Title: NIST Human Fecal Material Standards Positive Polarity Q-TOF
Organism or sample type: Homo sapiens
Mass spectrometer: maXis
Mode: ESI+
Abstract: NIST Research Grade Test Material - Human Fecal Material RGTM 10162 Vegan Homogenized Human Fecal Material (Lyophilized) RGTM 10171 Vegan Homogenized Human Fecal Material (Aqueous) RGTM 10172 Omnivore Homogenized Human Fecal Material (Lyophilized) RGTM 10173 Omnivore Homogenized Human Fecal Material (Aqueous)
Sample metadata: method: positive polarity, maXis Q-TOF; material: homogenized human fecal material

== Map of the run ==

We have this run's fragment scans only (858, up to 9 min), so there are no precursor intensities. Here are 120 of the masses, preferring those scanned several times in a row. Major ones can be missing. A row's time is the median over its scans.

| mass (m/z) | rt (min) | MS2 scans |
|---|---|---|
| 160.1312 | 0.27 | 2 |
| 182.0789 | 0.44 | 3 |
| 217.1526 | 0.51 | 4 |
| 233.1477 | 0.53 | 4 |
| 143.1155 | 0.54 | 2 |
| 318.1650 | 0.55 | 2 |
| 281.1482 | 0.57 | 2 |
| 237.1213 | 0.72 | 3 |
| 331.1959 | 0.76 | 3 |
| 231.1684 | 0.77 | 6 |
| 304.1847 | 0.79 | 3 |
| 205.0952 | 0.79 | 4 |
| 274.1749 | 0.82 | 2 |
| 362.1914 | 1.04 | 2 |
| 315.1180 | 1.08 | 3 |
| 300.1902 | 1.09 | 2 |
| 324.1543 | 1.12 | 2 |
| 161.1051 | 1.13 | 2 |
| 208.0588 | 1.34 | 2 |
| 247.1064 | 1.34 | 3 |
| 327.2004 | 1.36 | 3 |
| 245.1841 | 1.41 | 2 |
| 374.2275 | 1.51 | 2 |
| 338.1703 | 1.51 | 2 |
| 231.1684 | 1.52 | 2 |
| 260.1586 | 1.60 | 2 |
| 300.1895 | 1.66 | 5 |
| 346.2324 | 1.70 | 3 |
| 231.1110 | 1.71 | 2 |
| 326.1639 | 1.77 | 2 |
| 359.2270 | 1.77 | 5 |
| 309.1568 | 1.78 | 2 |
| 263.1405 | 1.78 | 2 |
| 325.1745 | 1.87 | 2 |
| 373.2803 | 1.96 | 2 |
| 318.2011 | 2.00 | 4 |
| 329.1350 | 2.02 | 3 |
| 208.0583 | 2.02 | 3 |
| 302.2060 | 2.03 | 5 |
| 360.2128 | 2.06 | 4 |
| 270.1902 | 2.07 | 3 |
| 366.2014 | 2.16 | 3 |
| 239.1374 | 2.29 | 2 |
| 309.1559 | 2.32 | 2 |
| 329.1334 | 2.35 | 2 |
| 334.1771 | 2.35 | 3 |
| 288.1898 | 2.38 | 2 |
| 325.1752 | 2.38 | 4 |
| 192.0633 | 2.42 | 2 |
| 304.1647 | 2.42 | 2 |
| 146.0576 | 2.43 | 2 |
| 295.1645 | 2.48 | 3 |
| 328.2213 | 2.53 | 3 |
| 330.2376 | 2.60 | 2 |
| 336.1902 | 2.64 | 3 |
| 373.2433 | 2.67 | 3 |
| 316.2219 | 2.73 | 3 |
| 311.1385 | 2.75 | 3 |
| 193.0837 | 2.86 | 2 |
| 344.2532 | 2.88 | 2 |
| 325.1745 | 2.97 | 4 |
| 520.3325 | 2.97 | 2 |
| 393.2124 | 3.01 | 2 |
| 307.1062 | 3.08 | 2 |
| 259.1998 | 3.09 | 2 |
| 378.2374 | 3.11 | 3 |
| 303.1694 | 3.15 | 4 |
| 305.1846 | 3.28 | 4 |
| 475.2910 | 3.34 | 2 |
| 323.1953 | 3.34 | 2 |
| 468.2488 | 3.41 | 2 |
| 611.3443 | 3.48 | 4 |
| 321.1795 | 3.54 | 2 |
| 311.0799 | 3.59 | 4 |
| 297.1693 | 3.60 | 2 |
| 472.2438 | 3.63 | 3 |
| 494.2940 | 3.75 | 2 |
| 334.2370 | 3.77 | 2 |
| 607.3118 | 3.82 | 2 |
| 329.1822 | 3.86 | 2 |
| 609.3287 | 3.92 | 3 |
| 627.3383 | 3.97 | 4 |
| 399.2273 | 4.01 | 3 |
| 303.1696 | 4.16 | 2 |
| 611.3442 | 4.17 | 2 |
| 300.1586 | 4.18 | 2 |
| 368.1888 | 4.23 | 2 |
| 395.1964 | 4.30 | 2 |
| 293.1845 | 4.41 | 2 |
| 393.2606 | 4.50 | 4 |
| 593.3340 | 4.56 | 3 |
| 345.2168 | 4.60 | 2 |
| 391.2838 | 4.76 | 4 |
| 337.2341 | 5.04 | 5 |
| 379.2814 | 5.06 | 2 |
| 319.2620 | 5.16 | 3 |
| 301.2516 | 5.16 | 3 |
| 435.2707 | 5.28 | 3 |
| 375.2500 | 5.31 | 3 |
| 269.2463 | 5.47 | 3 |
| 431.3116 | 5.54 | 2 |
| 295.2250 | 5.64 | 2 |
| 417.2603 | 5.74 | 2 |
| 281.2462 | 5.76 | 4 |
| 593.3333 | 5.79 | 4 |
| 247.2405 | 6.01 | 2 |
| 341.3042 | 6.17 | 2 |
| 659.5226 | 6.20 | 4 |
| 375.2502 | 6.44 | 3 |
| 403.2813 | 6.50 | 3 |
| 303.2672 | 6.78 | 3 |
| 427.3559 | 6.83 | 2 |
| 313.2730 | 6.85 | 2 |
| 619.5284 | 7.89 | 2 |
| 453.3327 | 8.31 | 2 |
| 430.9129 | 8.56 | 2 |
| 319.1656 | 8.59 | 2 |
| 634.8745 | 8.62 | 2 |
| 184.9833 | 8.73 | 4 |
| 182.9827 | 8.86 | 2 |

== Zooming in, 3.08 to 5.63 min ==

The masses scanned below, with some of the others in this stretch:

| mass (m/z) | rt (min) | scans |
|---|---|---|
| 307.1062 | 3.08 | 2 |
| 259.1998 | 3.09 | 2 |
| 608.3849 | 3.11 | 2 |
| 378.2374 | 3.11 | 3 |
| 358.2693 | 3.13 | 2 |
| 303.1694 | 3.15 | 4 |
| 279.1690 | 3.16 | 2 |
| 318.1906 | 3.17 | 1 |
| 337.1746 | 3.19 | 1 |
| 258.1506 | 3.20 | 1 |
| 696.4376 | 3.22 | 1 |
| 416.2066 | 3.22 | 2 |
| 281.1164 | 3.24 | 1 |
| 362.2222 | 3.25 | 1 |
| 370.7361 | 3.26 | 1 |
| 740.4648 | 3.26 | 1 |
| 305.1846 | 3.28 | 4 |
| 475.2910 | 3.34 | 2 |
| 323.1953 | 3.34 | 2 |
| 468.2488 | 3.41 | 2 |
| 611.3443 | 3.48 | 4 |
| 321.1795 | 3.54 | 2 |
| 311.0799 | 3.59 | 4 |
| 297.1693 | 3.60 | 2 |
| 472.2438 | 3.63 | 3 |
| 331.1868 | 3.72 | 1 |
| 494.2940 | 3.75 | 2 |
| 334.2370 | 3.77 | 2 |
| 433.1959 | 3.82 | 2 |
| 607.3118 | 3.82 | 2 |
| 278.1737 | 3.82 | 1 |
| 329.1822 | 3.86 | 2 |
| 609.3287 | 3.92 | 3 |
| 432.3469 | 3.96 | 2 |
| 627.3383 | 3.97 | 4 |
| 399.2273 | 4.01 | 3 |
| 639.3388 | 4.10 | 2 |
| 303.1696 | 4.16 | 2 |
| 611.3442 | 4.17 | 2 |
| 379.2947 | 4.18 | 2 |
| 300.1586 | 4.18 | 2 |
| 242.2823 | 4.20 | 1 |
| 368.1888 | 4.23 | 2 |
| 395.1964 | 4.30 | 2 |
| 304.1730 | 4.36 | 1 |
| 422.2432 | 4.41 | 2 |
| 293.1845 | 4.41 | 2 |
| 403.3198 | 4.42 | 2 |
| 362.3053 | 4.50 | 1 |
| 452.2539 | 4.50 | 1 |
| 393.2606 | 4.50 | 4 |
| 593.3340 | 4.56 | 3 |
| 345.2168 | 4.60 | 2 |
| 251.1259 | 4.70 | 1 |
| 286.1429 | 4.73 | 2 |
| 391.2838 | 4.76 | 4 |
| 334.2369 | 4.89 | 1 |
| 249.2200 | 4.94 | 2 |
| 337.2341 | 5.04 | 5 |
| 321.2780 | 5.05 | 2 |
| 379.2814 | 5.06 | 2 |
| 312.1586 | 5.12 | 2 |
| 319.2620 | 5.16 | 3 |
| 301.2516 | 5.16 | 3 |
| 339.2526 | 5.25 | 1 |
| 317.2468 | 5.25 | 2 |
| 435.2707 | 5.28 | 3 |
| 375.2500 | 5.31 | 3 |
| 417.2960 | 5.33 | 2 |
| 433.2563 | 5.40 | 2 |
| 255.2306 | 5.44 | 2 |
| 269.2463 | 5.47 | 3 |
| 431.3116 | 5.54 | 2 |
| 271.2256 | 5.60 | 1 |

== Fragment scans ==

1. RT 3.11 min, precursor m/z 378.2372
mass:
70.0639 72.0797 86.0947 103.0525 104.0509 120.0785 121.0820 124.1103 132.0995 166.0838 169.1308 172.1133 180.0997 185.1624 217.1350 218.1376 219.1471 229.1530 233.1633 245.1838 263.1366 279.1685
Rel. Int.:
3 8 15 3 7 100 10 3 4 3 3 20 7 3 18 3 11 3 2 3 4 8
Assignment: C20H32N3O4+; most likely C20H31N3O4 as [M+H]+. No structure assigned. Confidence 0.96.
Ranked candidates for C20H31N3O4 [M+H]+: 5% Phe-Val-Ile, CCC(C)C(NC(=O)C(NC(=O)C(N)Cc1ccccc1)C(C)C)C(=O)O | 5% Phe-Leu-Val, CC(C)CC(NC(=O)C(N)Cc1ccccc1)C(=O)NC(C(=O)O)C(C)C | 4% Phe-Ile-Val, CCC(C)C(NC(=O)C(N)Cc1ccccc1)C(=O)NC(C(=O)O)C(C)C | 86% something else
Peaks: 279.1685: C15H23N2O3+ | 219.1471: C13H19N2O+ | 180.0997: C10H14NO2+ | 86.0947: C5H12N+ | 72.0797: C4H10N+

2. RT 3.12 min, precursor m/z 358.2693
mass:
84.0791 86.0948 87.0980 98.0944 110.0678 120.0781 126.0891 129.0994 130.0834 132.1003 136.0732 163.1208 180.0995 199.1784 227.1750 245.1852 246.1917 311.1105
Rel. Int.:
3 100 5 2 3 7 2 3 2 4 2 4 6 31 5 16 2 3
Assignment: C18H36N3O4+; most likely C18H35N3O4 as [M+H]+. No structure assigned. Confidence 0.95.
Ranked candidates for C18H35N3O4 [M+H]+: 15% Leu-leu-leu, CC(C)CC(N)C(=O)NC(CC(C)C)C(=O)NC(CC(C)C)C(=O)O | 4% Ile-Ile-Ile, CCC(C)C(N)C(=O)NC(C(=O)NC(C(=O)O)C(C)CC)C(C)CC | 81% something else
Peaks: 245.1852: C15H23N3+• | 199.1784: C11H23N2O+ | 180.0995: C10H14NO2+ | 86.0948: C5H12N+

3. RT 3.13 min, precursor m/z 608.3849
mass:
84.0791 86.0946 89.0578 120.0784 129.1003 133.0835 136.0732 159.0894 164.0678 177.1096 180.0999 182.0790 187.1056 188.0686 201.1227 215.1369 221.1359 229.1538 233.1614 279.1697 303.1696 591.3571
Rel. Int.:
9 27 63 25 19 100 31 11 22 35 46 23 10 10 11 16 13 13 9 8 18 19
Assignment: Tentative composition C26H58NO14+. Confidence 0.74.
Peaks: 303.1696: C22H23O+ | 279.1697: C20H23O+ | 221.1359: C10H21O5+ | 188.0686: C11H10NO2+ | 182.0790: C9H12NO3+ | 180.0999: C10H14NO2+ | 177.1096: C8H17O4+ | 164.0678: C9H10NO2+ | 133.0835: C6H13O3+ | 89.0578: C4H9O2+

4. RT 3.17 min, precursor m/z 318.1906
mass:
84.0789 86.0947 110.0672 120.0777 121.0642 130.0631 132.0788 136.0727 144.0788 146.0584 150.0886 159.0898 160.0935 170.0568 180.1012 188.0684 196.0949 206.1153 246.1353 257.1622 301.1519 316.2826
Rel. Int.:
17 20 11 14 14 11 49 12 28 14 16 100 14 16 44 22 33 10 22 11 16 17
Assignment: Tentative composition C15H28NO6+. This spectrum alone may not be enough to confirm it.

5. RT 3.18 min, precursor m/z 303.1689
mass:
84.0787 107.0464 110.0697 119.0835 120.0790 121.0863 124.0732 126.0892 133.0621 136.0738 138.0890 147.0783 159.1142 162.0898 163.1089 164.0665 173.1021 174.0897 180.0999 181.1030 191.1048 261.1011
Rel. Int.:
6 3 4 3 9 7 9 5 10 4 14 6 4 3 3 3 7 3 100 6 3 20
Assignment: Tentative composition C17H23N2O3+. Confidence 0.57.
Peaks: 180.0999: C10H14NO2+ | 159.1142: C12H15+ | 147.0783: C10H11O+ | 138.0890: C8H12NO+ | 136.0738: C8H10NO+ | 126.0892: C7H12NO+

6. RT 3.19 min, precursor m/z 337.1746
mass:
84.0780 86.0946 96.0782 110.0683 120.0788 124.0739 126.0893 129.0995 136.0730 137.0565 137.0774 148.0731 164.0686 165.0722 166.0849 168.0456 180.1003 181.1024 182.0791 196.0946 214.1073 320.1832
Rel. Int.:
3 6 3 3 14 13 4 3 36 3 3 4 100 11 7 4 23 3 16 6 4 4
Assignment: Small ions: 86.0946 C5H12N+. Formula: undetermined. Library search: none.

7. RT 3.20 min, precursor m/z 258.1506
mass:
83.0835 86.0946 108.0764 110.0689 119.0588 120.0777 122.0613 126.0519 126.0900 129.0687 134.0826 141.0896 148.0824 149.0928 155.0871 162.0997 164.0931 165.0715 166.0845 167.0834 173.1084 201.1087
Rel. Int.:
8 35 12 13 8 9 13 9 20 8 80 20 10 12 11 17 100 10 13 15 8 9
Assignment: Small ions: 86.0946 C5H12N+. Formula: undetermined. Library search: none.

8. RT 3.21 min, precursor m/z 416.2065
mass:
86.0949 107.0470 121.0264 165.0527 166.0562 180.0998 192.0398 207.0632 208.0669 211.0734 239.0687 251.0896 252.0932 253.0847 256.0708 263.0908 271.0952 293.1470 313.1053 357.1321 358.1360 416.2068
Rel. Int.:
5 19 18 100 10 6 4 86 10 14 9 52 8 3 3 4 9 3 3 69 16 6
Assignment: Tentative composition C23H30NO6+. Confidence 0.55.
Peaks: 416.2068: C23H30NO6+ (precursor) | 271.0952: C16H15O4+ | 251.0896: C13H15O5+ | 239.0687: C15H11O3+ | 211.0734: C14H11O2+ | 207.0632: C11H11O4+ | 180.0998: C10H14NO2+ | 165.0527: C9H9O3+ | 121.0264: C7H5O2+ | 107.0470: C7H7O+ | 86.0949: C5H12N+

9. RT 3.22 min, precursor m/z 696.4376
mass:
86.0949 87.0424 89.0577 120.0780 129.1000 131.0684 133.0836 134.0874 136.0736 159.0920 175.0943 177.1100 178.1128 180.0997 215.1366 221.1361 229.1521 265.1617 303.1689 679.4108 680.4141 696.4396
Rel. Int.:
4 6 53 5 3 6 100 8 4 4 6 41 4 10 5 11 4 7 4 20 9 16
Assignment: Likely HO-PEG15-OH, OCCOCCOCCOCCOCCOCCOCCOCCOCCOCCOCCOCCOCCOCCOCCO (C30H62O16, [M+NH4]+). Confidence 0.74.
Ranked candidates for C30H62O16 [M+NH4]+: 74% HO-PEG15-OH, OCCOCCOCCOCCOCCOCCOCCOCCOCCOCCOCCOCCOCCOCCOCCO | 26% something else
Peaks: 265.1617: C12H25O6+ (*CCOCCOCCOCCOCCOCCO) | 221.1361: C10H21O5+ (*CCOCCOCCOCCOCCO) | 180.0997: C10H14NO2+ | 177.1100: C8H17O4+ (*CCOCCOCCOCCO) | 175.0943: C8H15O4+ | 133.0836: C6H13O3+ (*CCOCCOCCO) | 131.0684: C6H11O3+ | 89.0577: C4H9O2+ (*CCOCCO) | 87.0424: C4H7O2+

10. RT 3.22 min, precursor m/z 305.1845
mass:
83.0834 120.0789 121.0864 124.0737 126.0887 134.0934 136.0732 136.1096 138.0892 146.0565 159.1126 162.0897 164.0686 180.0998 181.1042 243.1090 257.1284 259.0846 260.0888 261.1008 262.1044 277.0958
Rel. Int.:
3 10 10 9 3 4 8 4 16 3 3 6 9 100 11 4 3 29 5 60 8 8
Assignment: Composition C17H25N2O3+; not identified further. A better scan would help confirm this. Confidence 0.91.
Peaks: 243.1090: C14H15N2O2+ | 180.0998: C10H14NO2+ | 164.0686: C9H10NO2+ | 162.0897: C10H12NO+ | 138.0892: C8H12NO+ | 136.0732: C8H10NO+ | 124.0737: C7H10NO+

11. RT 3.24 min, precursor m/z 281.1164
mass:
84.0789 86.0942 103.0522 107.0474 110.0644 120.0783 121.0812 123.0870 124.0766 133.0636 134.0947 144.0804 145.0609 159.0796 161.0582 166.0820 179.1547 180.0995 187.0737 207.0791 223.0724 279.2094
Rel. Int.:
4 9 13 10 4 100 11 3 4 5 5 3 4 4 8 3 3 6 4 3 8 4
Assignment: Composition C18H17O3+; not identified further. A better scan would help confirm this.

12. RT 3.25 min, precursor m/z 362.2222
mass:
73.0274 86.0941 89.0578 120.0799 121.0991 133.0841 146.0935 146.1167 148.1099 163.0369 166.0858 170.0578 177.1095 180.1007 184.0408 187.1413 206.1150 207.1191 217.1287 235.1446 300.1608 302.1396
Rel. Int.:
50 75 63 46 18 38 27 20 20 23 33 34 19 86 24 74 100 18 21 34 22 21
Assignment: Small ions: 148.1099 C10H14N+, 146.1167 C7H16NO2+, 89.0578 C4H9O2+, 73.0274 C3H5O2+. Formula: undetermined. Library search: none.

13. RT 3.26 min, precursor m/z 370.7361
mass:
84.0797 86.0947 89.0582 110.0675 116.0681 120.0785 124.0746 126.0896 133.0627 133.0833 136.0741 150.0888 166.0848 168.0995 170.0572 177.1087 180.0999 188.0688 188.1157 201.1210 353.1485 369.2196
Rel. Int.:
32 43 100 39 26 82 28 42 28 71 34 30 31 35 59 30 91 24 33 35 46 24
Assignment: Small ions: 89.0582 C4H9O2+, 86.0947 C5H12N+, 84.0797 C5H10N+. Formula: undetermined. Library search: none.

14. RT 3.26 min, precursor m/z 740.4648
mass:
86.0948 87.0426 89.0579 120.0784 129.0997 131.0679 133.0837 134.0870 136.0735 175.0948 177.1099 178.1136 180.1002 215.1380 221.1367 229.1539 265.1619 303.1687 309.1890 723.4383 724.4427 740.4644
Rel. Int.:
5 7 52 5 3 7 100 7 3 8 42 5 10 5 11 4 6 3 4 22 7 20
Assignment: [M+NH4]+ of C32H66O17; best candidate, uncertain: HO-PEG16-OH, OCCOCCOCCOCCOCCOCCOCCOCCOCCOCCOCCOCCOCCOCCOCCOCCO. Confidence 0.67. Likely class: Organooxygen compounds.
Ranked candidates for C32H66O17 [M+NH4]+: 67% HO-PEG16-OH, OCCOCCOCCOCCOCCOCCOCCOCCOCCOCCOCCOCCOCCOCCOCCOCCO | 33% something else
Peaks: 740.4644: C32H70NO17+ (precursor) | 309.1890: C14H29O7+ | 265.1619: C12H25O6+ | 221.1367: C10H21O5+ | 180.1002: C10H14NO2+ | 177.1099: C8H17O4+ | 175.0948: C8H15O4+ | 133.0837: C6H13O3+ | 131.0679: C6H11O3+ | 89.0579: C4H9O2+ | 87.0426: C4H7O2+

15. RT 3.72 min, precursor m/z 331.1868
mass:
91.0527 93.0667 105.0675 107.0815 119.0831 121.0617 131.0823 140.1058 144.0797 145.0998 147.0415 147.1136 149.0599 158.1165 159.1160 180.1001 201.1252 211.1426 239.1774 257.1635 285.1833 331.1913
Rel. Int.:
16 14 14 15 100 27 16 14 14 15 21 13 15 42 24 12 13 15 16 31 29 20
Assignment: Tentative composition C18H28NaO4+.

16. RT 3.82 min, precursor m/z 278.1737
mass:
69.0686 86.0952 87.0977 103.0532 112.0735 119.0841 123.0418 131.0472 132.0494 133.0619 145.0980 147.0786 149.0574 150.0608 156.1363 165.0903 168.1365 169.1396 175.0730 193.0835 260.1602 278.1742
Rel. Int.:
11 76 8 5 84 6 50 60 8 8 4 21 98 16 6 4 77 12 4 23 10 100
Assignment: Likely O=C(CCCCc1ccc(O)c(O)c1)N1CCCCC1 (C16H23NO3, [M+H]+). Confidence 0.75. Likely class: Piperidines.
Ranked candidates for C16H23NO3 [M+H]+: 75% O=C(CCCCc1ccc(O)c(O)c1)N1CCCCC1 | 25% something else
Peaks: 278.1742: C16H24NO3+ (precursor) | 260.1602: C16H22NO2+ | 193.0835: C11H13O3+ (*C(=O)CCCCc1ccc(O)c(O)c1) | 175.0730: C11H11O2+ | 168.1365: C10H18NO+ (*CCCCC(=O)N1CCCCC1) | 165.0903: C10H13O2+ (*CCCCc1ccc(O)c(O)c1) | 156.1363: C9H18NO+ (*CCCC(=O)N1CCCCC1) | 149.0574: C9H9O2+ | 147.0786: C10H11O+ | 131.0472: C9H7O+ | 123.0418: C7H7O2+ (*Cc1ccc(O)c(O)c1) | 119.0841: C9H11+ | 112.0735: C6H10NO+ (*C(=O)N1CCCCC1) | 103.0532: C8H7+ | 86.0952: C5H12N+ (*N1CCCCC1) | 69.0686: C5H9+

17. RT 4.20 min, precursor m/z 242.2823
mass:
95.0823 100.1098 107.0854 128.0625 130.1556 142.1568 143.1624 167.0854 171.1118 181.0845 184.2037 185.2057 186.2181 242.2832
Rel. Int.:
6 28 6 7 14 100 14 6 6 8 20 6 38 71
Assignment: Neutral losses: C4H8 to 186.2181. Small ions: 142.1568 C9H20N+. Formula: undetermined. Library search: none.

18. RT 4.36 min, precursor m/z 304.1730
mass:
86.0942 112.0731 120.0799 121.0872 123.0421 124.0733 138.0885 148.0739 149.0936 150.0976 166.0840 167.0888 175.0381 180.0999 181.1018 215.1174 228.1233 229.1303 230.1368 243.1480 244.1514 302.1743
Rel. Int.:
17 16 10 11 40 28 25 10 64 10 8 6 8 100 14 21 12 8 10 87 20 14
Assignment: Tentative composition C14H26NO6+. This spectrum alone may not be enough to confirm it.

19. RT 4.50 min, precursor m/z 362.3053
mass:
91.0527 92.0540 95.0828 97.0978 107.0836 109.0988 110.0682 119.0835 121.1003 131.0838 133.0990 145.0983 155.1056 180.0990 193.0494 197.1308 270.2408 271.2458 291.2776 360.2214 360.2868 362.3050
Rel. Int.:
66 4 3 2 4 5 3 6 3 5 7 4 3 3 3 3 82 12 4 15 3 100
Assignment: Formula candidates: C23H40NO2+ 0.64. The first would be C23H39NO2 as [M+H]+. If C23H40NO2+: fragment formulas: 270.2408 C16H32NO2+, 133.0990 C10H13+, 131.0838 C10H11+, 119.0835 C9H11+, 107.0836 C8H11+, 91.0527 C7H7+. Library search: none.

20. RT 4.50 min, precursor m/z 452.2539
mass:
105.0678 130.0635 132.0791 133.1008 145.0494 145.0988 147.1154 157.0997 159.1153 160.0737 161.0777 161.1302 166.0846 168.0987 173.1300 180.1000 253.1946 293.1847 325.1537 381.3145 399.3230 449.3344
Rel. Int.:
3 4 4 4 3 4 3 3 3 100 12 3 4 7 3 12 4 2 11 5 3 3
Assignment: Tentative composition C26H34N3O4+. Confidence 0.81.
Peaks: 325.1537: C24H21O+ | 180.1000: C10H14NO2+ | 160.0737: C10H10NO+ | 130.0635: C9H8N+

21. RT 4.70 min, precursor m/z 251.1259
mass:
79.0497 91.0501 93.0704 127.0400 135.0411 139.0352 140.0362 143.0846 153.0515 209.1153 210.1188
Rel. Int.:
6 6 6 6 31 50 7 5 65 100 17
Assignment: Composition C14H19O4+; not identified further. May be an in-source fragment. Much of the strong signal is not assigned to this ion.

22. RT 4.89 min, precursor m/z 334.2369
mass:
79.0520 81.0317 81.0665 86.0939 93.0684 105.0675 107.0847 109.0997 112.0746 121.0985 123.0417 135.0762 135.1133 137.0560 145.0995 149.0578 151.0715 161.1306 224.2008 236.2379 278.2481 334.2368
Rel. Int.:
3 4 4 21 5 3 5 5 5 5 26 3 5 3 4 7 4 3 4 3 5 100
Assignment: Small ions: 161.1306 C12H17+, 145.0995 C11H13+, 109.0997 C8H13+, 107.0847 C8H11+, 93.0684 C7H9+. Formula: undetermined. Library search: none.

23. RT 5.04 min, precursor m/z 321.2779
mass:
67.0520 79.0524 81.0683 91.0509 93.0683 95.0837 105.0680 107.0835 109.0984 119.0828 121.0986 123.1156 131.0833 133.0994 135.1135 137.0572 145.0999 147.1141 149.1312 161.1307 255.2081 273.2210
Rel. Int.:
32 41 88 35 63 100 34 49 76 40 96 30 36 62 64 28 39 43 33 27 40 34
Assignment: Tentatively the lipid FA 21:3 (C21H36O2, [M+H]+). Confidence 0.55.
Peaks: 255.2081: C19H27+ | 161.1307: C12H17+ | 149.1312: C11H17+ | 145.0999: C11H13+ | 137.0572: C8H9O2+ | 133.0994: C10H13+ | 131.0833: C10H11+ | 123.1156: C9H15+ | 107.0835: C8H11+ | 105.0680: C8H9+ | 95.0837: C7H11+ | 93.0683: C7H9+ | 81.0683: C6H9+ | 79.0524: C6H7+

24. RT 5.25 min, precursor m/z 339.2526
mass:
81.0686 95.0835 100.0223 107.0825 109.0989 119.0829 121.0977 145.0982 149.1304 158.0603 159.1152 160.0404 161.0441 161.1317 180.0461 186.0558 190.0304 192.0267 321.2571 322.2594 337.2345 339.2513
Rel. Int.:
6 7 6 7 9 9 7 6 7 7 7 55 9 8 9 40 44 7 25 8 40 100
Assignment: Tentative composition C20H35O4+. A better scan would help confirm this. Much of the strong signal is not assigned to this ion.

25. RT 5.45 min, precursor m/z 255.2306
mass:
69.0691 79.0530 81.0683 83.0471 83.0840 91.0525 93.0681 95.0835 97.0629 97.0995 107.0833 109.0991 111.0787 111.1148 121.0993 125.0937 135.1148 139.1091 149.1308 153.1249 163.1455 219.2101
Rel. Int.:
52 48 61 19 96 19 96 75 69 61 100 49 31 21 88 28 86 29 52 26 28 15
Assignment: Composition C16H31O2+; not identified further. Confidence 1.00.
Peaks: 153.1249: C10H17O+ | 135.1148: C10H15+ | 125.0937: C8H13O+ | 121.0993: C9H13+ | 111.1148: C8H15+ | 111.0787: C7H11O+ | 109.0991: C8H13+ | 97.0995: C7H13+ | 97.0629: C6H9O+ | 95.0835: C7H11+ | 93.0681: C7H9+ | 91.0525: C7H7+ | 83.0840: C6H11+ | 81.0683: C6H9+ | 79.0530: C6H7+ | 69.0691: C5H9+

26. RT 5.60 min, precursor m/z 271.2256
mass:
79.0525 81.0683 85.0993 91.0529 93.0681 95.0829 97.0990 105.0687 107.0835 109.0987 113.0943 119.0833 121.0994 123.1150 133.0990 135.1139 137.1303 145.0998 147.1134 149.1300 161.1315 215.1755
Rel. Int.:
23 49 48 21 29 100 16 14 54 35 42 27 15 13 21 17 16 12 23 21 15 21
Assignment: C16H31O3+; most likely C16H30O3 as [M+H]+. No structure assigned. Confidence 0.93.
Ranked candidates for C16H30O3 [M+H]+: 24% 10-keto palmitic acid, CCCCCCC(=O)CCCCCCCCC(=O)O | 4% 8-Oxohexadecanoic acid, CCCCCCCCC(=O)CCCCCCC(=O)O | 72% something else
Peaks: 149.1300: C11H17+ | 145.0998: C11H13+ | 137.1303: C10H17+ | 133.0990: C10H13+ | 123.1150: C9H15+ | 121.0994: C9H13+ | 119.0833: C9H11+ | 113.0943: C7H13O+ | 107.0835: C8H11+ | 105.0687: C8H9+ | 93.0681: C7H9+ | 91.0529: C7H7+ | 85.0993: C6H13+ | 81.0683: C6H9+ | 79.0525: C6H7+

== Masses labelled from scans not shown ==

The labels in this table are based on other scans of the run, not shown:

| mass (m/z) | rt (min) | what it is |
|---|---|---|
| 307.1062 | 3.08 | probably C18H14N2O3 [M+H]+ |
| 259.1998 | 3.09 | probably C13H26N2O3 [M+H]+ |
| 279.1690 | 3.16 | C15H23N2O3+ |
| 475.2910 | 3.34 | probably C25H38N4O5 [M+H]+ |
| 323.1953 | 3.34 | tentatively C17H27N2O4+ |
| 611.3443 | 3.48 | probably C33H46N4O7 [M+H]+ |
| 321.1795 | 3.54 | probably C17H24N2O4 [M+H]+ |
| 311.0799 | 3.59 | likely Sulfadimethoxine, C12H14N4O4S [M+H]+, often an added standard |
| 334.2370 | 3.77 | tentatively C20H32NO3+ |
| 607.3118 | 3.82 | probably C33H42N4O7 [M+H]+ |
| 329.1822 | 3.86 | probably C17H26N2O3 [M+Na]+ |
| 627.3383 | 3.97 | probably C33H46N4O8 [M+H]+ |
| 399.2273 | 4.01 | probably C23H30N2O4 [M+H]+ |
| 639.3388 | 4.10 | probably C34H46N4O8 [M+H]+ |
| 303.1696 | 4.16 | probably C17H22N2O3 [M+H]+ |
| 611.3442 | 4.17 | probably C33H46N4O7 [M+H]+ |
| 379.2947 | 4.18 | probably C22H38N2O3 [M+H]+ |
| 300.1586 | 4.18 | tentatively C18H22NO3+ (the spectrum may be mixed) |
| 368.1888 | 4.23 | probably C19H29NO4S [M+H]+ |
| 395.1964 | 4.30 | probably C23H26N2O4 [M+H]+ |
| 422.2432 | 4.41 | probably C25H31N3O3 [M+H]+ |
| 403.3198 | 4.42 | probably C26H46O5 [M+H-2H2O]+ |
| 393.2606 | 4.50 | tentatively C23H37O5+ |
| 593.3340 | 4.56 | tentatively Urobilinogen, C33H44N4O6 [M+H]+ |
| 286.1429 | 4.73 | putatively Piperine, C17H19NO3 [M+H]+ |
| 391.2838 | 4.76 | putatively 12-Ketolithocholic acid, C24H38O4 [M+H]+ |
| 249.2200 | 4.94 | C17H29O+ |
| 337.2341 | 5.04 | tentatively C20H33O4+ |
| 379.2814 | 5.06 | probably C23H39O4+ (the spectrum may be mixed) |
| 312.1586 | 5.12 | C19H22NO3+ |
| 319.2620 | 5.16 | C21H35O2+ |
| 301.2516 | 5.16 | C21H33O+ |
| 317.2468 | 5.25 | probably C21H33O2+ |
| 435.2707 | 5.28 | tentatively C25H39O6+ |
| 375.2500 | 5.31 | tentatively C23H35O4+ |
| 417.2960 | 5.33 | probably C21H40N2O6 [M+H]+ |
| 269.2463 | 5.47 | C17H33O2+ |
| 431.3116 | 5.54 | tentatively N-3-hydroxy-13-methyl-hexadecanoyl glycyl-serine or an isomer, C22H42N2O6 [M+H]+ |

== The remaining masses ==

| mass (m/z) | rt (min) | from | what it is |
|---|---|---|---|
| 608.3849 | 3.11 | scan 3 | tentatively C26H58NO14+, in a PEG-type series, so probably a contaminant |
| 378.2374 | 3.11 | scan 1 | probably C20H31N3O4 [M+H]+ |
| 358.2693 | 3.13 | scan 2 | probably C18H35N3O4 [M+H]+ |
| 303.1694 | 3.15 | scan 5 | tentatively C17H23N2O3+ |
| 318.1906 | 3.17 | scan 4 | tentatively C15H28NO6+ |
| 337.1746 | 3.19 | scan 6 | not assigned |
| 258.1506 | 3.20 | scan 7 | not assigned |
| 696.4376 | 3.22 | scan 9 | likely HO-PEG15-OH, C30H62O16 [M+NH4]+, usually a lab contaminant |
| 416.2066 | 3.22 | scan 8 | tentatively C23H30NO6+ |
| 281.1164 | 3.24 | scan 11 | probably C18H17O3+ |
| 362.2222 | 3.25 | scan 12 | not assigned |
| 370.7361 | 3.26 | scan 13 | not assigned |
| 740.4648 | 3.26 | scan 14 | tentatively HO-PEG16-OH, C32H66O17 [M+NH4]+, usually a lab contaminant |
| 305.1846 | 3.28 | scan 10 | probably C17H25N2O3+ |
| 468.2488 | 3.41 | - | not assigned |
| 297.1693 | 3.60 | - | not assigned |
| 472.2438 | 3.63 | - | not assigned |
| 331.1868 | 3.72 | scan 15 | tentatively C18H28NaO4+ |
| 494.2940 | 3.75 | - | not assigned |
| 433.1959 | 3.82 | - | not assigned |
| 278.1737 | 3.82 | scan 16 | likely O=C(CCCCc1ccc(O)c(O)c1)N1CCCCC1, C16H23NO3 [M+H]+ |
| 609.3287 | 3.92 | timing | probably [M+H-H2O]+ of the molecule that gives 627.3383 (C33H46N4O8) |
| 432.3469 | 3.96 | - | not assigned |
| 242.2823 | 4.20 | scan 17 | not assigned |
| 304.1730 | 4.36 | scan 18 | tentatively C14H26NO6+ |
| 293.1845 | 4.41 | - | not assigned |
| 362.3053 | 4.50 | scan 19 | not assigned |
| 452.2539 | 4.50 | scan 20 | tentatively C26H34N3O4+ |
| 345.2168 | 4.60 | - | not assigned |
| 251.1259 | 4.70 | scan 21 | probably C14H19O4+ (the spectrum may be mixed) |
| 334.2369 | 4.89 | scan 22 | not assigned |
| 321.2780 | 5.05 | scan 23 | tentatively FA 21:3, C21H36O2 [M+H]+ |
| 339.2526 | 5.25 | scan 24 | tentatively C20H35O4+ (the spectrum may be mixed) |
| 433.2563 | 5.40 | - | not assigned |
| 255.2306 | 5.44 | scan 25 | C16H31O2+ |
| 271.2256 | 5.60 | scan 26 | probably C16H30O3 [M+H]+ |

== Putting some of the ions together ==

- At 3.97 min, 2 masses probably come from one molecule, C33H46N4O8: 627.3383 [M+H]+ and 609.3287 [M+H-H2O]+.